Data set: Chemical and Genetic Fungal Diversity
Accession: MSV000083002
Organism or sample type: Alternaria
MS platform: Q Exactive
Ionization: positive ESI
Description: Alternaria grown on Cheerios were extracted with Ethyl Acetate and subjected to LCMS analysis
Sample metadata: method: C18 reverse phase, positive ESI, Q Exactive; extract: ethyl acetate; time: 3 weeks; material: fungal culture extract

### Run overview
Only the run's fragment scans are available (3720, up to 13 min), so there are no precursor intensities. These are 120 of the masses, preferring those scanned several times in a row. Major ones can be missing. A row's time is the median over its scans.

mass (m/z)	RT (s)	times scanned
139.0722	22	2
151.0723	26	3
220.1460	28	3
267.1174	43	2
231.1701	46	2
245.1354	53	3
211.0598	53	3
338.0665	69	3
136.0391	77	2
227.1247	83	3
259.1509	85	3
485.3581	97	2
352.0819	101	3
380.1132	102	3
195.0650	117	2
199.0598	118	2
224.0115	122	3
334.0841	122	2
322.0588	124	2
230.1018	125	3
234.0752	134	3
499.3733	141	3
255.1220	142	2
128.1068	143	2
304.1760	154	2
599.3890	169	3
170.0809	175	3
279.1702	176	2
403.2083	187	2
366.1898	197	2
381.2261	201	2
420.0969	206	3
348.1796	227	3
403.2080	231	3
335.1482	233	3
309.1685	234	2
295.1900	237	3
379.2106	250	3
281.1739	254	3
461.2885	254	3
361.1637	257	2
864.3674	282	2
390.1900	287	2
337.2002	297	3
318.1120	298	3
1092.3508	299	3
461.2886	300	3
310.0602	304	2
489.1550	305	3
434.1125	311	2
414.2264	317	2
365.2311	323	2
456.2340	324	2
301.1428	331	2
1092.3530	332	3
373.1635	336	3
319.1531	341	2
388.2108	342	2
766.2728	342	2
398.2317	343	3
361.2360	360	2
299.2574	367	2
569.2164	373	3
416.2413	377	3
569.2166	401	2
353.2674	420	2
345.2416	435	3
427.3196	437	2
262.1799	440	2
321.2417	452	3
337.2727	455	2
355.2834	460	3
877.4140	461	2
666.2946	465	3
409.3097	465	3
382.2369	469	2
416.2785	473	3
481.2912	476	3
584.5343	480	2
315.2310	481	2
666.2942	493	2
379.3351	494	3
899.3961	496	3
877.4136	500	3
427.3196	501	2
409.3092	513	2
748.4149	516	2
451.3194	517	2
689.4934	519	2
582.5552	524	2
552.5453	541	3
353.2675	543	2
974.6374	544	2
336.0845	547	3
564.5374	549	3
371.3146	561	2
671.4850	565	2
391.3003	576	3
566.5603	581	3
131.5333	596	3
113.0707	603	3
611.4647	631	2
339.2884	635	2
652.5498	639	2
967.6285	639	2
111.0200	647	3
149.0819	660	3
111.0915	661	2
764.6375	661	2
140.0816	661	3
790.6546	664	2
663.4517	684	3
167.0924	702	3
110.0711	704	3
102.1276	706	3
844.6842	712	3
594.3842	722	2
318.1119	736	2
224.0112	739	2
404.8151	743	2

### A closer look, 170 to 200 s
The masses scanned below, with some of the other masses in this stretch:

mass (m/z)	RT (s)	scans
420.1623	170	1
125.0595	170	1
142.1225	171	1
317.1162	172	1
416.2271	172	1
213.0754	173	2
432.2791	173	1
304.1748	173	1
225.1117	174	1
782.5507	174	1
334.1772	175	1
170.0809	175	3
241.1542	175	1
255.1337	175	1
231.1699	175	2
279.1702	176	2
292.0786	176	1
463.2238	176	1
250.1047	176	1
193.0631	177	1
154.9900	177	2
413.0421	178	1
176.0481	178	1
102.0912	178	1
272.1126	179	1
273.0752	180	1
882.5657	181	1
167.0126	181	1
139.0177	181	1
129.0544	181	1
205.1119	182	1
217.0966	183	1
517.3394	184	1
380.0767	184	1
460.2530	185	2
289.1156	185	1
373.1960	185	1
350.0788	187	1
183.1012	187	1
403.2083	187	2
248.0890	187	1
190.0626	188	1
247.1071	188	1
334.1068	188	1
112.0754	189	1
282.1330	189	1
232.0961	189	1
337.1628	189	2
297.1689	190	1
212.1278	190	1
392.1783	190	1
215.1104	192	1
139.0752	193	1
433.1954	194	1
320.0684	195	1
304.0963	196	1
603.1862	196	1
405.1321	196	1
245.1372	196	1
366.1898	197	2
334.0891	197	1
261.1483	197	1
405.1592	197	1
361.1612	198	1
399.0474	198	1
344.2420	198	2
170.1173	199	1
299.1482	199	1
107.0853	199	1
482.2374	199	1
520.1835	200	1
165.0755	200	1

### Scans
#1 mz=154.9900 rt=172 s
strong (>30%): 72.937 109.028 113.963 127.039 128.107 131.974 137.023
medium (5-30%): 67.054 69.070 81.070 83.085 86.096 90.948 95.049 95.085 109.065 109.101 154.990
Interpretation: Likely iron adduct ion: FeC4H7N2O+.

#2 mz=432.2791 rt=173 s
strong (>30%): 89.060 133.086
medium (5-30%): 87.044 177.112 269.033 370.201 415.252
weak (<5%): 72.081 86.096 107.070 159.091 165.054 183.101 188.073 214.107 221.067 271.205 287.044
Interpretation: Likely Nonaethylene glycol, OCCOCCOCCOCCOCCOCCOCCOCCOCCO (C18H38O10, [M+NH4]+).
Peak formulas, by exact mass:
- 87.044 C4H7O2+
- 89.060 C4H9O2+
- 133.086 C6H13O3+
- 177.112 C8H17O4+
- 415.252 C18H39O10+ (NH3 lost)
Structure candidates for C18H38O10 [M+NH4]+, most likely first:
- Nonaethylene glycol, OCCOCCOCCOCCOCCOCCOCCOCCOCCO: 85%
- not listed: 15%

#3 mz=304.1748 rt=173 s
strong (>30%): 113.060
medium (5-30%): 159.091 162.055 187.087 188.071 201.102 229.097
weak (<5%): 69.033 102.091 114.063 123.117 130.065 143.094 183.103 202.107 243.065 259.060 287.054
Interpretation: Ion formula probably C14H26NO6+.
Peak formulas, by exact mass:
- 113.060 C6H9O2+
- 162.055 C9H8NO2+
- 188.071 C11H10NO2+

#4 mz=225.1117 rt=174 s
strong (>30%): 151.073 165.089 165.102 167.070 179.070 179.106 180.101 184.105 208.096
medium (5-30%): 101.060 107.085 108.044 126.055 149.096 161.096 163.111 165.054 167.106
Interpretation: Neutral losses: CH2O2 to 179.106, C2H6O to 179.070, CH2O2 + H2O to 161.096. Small ions: 165.102 C9H13N2O+, 163.111 C11H15O+, 149.096 C10H13O+, 107.085 C8H11+, 101.060 C5H9O2+.

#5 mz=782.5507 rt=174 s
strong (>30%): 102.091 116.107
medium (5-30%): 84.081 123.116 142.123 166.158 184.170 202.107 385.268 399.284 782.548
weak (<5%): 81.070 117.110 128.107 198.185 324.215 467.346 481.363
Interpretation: Small ions: 166.158 C11H20N+, 142.123 C8H16NO+, 123.116 C9H15+, 116.107 C6H14NO+, 102.091 C5H12NO+, 84.081 C5H10N+. Commonly read as 84.081 (lysine or pipecolate immonium), though other structures fit.

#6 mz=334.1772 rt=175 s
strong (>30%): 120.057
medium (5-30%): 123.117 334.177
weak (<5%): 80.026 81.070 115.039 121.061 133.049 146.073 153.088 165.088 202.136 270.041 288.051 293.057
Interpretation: Likely formula C16H28ClNO4 ([M+H]+, ion C16H29ClNO4+).
Peak formulas, by exact mass:
- 120.057 C5H11ClN+
- 123.117 C9H15+
- 334.177 C16H29ClNO4+ (precursor)
Structure candidates for C16H28ClNO4 [M+H]+, most likely first:
- CC1(C)CC(OC(=O)CCCC(=O)O)CC(C)(C)N1CCCl (in silico): 14%
- not listed: 86%

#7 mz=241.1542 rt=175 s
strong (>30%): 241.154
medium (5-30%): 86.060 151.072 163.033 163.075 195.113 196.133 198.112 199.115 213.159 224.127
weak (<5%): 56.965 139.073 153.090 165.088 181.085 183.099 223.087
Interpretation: Ion formula probably C12H21N2O3+.
Peak formulas, by exact mass:
- 86.060 C4H8NO+
- 163.075 C10H11O2+
- 181.085 C10H13O3+ (C2H8N2 lost)
- 195.113 C10H15N2O2+ (C2H6O lost)
- 196.133 C11H18NO2+ (CH3NO lost)
- 198.112 C10H16NO3+ (C2H5N lost)
- 213.159 C11H21N2O2+ (CO lost)
- 224.127 C12H18NO3+ (NH3 lost)
- 241.154 C12H21N2O3+ (precursor)
Structure candidates for C12H20N2O3 [M+H]+, most likely first:
- CC(C)CC1C(=O)N2CC(O)CC2C(=O)N1C: 10%
- CC(C)CCC1NC(=O)C2CC(O)CN2C1=O: 4%
- not listed: 86%

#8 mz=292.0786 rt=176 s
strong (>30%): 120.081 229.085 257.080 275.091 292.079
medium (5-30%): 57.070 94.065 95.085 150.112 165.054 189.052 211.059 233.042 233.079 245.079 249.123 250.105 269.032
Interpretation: Ion formula probably C12H15NNaO6+. Another ion of the same compound would help confirm this.

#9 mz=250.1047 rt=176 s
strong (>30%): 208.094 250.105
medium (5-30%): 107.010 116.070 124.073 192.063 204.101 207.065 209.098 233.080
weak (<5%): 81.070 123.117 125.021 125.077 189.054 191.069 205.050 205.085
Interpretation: Likely formula C11H17NO4 ([M+Na]+, ion C11H17NNaO4+).
Peak formulas, by exact mass:
- 107.010 C4H4NaO2+
- 116.070 C5H10NO2+
- 124.073 C5H11NNaO+
- 125.021 C4H6NaO3+
- 191.069 C11H11O3+
- 192.063 C8H11NNaO3+ (C3H6O lost)
- 208.094 C9H15NNaO3+ (C2H2O lost)
- 250.105 C11H17NNaO4+ (precursor)

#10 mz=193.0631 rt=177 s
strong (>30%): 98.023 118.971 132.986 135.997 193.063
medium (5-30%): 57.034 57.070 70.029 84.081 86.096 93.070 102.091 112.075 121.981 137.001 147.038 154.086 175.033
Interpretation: Small ions: 112.075 C6H10NO+, 102.091 C5H12NO+, 86.096 C5H12N+, 84.081 C5H10N+, 70.029 C3H4NO+, 57.070 C4H9+, 57.034 C3H5O+. Commonly read as 84.081 (lysine or pipecolate immonium), though other structures fit.

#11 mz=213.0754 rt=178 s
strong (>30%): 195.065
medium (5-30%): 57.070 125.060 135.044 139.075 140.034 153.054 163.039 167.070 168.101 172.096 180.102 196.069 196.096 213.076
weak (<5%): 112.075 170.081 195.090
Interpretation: Likely formula C10H12O5 ([M+H]+, ion C10H13O5+). This scan alone may not settle the call.
Peak formulas, by exact mass:
- 57.070 C4H9+
- 125.060 C7H9O2+ (C3H4O3 lost)
- 135.044 C8H7O2+ (C2H6O3 lost)
- 139.075 C8H11O2+ (C2H2O3 lost)
- 153.054 C8H9O3+ (C2H4O2 lost)
- 163.039 C9H7O3+
- 167.070 C9H11O3+ (CH2O2 lost)
- 195.065 C10H11O4+ (H2O lost)
- 213.076 C10H13O5+ (precursor)

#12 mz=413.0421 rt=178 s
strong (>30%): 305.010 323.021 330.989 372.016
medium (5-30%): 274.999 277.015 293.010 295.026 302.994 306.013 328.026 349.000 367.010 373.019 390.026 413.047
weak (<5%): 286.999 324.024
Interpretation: Likely iron adduct ion: FeC18H17N2O6+.

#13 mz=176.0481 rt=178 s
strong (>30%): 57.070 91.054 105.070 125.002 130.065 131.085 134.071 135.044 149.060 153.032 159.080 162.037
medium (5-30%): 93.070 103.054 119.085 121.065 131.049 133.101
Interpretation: Small ions: 103.054 C8H7+, 93.070 C7H9+, 57.070 C4H9+.

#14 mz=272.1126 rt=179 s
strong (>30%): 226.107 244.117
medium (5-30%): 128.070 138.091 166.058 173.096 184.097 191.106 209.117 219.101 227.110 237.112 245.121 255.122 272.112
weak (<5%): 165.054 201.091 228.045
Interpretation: Ion formula probably C12H18NO6+. This scan alone may not settle the call.
Peak formulas, by exact mass:
- 128.070 C6H10NO2+
- 138.091 C8H12NO+
- 184.097 C9H14NO3+ (C3H4O3 lost)
- 226.107 C11H16NO4+ (CH2O2 lost)
- 244.117 C11H18NO5+ (CO lost)
- 272.112 C12H18NO6+ (precursor)

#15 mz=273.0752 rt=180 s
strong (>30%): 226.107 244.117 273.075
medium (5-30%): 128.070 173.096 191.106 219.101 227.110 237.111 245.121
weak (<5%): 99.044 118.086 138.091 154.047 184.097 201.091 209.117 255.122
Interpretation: Ion formula probably C15H13O5+.

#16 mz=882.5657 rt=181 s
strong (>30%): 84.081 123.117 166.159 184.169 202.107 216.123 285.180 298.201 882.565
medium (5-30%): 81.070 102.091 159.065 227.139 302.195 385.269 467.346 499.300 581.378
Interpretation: Small ions: 166.159 C11H20N+, 159.065 C7H11O4+, 123.117 C9H15+, 102.091 C5H12NO+, 84.081 C5H10N+, 81.070 C6H9+. Commonly read as 84.081 (lysine or pipecolate immonium), though other structures fit.

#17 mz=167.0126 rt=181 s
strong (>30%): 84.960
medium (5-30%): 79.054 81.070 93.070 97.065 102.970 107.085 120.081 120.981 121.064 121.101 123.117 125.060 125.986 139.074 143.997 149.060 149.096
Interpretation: Likely calcium adduct ion: CaC5H7N2O2+.

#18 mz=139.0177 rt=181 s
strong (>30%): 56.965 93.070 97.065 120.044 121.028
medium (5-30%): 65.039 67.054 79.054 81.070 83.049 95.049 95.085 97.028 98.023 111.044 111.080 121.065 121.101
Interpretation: Small ions: 65.039 C5H5+.

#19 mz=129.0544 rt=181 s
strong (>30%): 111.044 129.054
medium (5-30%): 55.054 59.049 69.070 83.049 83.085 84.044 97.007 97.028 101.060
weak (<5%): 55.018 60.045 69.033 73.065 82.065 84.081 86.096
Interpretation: Neutral losses: H2O to 111.044, CO to 101.060, CH2O2 to 83.049, C2H2O3 to 55.054. Small ions: 111.044 C6H7O2+, 101.060 C5H9O2+, 97.028 C5H5O2+, 84.044 C4H6NO+, 83.049 C5H7O+, 73.065 C4H9O+, 69.070 C5H9+, 69.033 C4H5O+, 60.045 C2H6NO+, 59.049 C3H7O+, 55.054 C4H7+, 55.018 C3H3O+. Commonly read as 84.044 (glutamate or glutamine fragment), though other structures fit.

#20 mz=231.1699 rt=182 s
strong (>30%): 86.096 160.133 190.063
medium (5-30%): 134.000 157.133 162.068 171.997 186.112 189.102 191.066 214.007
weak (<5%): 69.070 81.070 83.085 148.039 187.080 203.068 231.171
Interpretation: Likely formula C11H22N2O3 ([M+H]+, ion C11H23N2O3+). Much of the strong signal is not assigned to this ion.

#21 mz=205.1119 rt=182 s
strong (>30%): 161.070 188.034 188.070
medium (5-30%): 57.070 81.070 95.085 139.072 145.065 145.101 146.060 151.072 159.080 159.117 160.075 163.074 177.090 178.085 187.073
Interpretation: Small ions: 95.085 C7H11+, 81.070 C6H9+, 57.070 C4H9+.

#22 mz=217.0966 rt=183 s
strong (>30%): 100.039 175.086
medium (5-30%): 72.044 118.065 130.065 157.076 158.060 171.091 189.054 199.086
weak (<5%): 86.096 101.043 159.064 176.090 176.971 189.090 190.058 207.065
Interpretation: Likely N-Acetyl-beta-oxotryptamine, CC(=O)NCC(=O)c1c[nH]c2ccccc12 (C12H12N2O2, [M+H]+). Class: Indoles and derivatives.
Peak formulas, by exact mass:
- 72.044 C3H6NO+
- 100.039 C4H6NO2+
- 118.065 C8H8N+ (C4H5NO2 lost)
- 130.065 C9H8N+ indolylmethyl (quinolinium)
- 157.076 C10H9N2+ (C2H4O2 lost)
- 158.060 C10H8NO+ (C2H5NO lost)
- 171.091 C11H11N2+ (CH2O2 lost)
- 175.086 C10H11N2O+ (C2H2O lost)
- 199.086 C12H11N2O+ (H2O lost)
Structure candidates for C12H12N2O2 [M+H]+, most likely first:
- N-Acetyl-beta-oxotryptamine, CC(=O)NCC(=O)c1c[nH]c2ccccc12: 70%
- N-[(1S)-1-(1H-indol-3-yl)-2-oxoethyl]acetamide, CC(=O)NC(C=O)c1c[nH]c2ccccc12: 4%
- not listed: 26%

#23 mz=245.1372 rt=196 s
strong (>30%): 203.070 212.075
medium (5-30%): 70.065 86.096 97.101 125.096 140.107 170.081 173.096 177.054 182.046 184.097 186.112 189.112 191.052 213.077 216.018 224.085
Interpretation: Small ions: 170.081 C8H12NO3+, 140.107 C8H14NO+, 125.096 C8H13O+, 97.101 C7H13+, 86.096 C5H12N+, 70.065 C4H8N+. Commonly read as 86.096 (leucine or isoleucine immonium), though other structures fit.

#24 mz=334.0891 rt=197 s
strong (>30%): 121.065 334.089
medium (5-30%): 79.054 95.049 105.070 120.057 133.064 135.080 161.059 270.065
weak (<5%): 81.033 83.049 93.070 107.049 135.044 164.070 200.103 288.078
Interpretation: Tentatively 2-[(3,5-dimethoxybenzoyl)amino]pentanedioic acid, COc1cc(OC)cc(C(=O)NC(CCC(=O)O)C(=O)O)c1 or a related isomer (C14H17NO7, [M+Na]+). Class: Carboxylic acids and derivatives. Another ion of the same compound would help confirm this.
Peak formulas, by exact mass:
- 79.054 C6H7+
- 81.033 C5H5O+
- 83.049 C5H7O+
- 93.070 C7H9+
- 95.049 C6H7O+
- 105.070 C8H9+
- 107.049 C7H7O+
- 120.057 C8H8O+•
- 121.065 C8H9O+
- 133.064 C9H9O+
- 135.044 C8H7O2+
- 135.080 C9H11O+
- 161.059 C10H9O2+
- 164.070 C9H10NO2+
- 334.089 C14H17NNaO7+ (precursor)

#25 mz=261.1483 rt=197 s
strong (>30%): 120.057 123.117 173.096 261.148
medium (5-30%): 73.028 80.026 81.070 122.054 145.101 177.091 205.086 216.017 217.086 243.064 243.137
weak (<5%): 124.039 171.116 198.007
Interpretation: Ion formula probably C16H21O3+. This scan alone may not settle the call.
Peak formulas, by exact mass:
- 73.028 C3H5O2+
- 80.026 C5H4O+•
- 81.070 C6H9+
- 120.057 C8H8O+•
- 123.117 C9H15+
- 145.101 C11H13+
- 171.116 C13H15+ (C3H6O3 lost)
- 173.096 C12H13O+ (C4H8O2 lost)
- 177.091 C11H13O2+ (C5H8O lost)
- 205.086 C12H13O3+ (C4H8 lost)
- 217.086 C13H13O3+ (C3H8 lost)
- 243.137 C16H19O2+ (H2O lost)
- 261.148 C16H21O3+ (precursor)

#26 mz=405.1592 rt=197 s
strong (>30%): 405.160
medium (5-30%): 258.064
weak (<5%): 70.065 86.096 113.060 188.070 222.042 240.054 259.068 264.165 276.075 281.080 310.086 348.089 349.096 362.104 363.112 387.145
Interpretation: Neutral losses: C3H6 to 363.112, C4H8 to 349.096.

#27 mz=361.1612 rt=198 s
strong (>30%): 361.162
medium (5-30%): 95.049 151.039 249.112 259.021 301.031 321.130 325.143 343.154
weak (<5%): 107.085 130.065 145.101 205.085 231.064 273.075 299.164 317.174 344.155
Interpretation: Likely formula C18H26O6 ([M+Na]+, ion C18H26NaO6+).

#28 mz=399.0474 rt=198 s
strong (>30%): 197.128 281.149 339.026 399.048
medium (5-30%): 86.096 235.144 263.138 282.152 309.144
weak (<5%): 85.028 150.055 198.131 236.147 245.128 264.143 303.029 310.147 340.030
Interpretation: Ion formula probably C15H18Cl2N2NaO5+. Another ion of the same compound would help confirm this.

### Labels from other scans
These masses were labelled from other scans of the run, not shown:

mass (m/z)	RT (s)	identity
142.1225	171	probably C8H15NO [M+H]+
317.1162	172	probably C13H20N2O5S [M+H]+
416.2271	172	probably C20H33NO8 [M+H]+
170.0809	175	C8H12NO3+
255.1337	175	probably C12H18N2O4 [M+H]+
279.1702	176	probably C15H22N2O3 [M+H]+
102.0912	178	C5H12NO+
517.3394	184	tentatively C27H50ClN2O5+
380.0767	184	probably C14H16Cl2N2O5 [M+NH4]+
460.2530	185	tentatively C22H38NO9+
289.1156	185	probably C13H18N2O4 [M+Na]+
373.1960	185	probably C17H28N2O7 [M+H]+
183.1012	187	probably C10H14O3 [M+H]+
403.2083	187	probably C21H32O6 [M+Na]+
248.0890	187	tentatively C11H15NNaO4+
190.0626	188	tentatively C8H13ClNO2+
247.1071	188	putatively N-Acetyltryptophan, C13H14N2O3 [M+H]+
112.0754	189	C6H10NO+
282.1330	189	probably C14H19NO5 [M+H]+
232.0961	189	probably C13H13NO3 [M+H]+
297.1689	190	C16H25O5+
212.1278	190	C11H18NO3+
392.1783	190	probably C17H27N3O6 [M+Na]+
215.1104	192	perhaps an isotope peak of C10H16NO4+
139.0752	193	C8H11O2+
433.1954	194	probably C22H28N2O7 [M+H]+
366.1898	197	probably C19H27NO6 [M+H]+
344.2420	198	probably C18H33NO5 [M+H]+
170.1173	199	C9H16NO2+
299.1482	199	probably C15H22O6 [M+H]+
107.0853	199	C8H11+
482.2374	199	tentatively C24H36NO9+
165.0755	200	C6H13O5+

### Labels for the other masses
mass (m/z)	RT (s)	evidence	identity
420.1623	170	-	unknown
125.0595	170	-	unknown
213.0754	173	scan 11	probably C10H12O5 [M+H]+
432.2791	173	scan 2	likely Nonaethylene glycol, C18H38O10 [M+NH4]+, usually a lab contaminant
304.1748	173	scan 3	tentatively C14H26NO6+
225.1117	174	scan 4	unknown
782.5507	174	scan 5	unknown
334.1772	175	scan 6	probably C16H28ClNO4 [M+H]+
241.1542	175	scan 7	tentatively C12H21N2O3+
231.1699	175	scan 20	probably C11H22N2O3 [M+H]+ (the spectrum may be mixed)
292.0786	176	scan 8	tentatively C12H15NNaO6+
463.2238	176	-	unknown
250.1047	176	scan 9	probably C11H17NO4 [M+Na]+
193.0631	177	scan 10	unknown
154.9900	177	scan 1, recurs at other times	probably an iron adduct ion (perhaps background, or a peak's tail)
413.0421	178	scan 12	probably an iron adduct ion
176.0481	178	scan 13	unknown
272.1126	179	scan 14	tentatively C12H18NO6+
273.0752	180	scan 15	tentatively C15H13O5+
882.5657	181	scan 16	unknown
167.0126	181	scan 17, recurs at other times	probably a calcium adduct ion (perhaps background, or a peak's tail)
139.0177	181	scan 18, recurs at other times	unknown (perhaps background, or a peak's tail)
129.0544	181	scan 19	unknown
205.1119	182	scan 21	unknown
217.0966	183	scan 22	likely N-Acetyl-beta-oxotryptamine, C12H12N2O2 [M+H]+
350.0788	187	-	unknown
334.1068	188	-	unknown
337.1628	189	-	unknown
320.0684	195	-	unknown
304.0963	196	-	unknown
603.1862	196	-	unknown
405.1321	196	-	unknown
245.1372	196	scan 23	unknown
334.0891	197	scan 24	tentatively 2-[(3,5-dimethoxybenzoyl)amino]pentanedioic acid or an isomer, C14H17NO7 [M+Na]+
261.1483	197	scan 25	tentatively C16H21O3+
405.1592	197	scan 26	unknown
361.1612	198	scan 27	probably C18H26O6 [M+Na]+
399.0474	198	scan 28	tentatively C15H18Cl2N2NaO5+
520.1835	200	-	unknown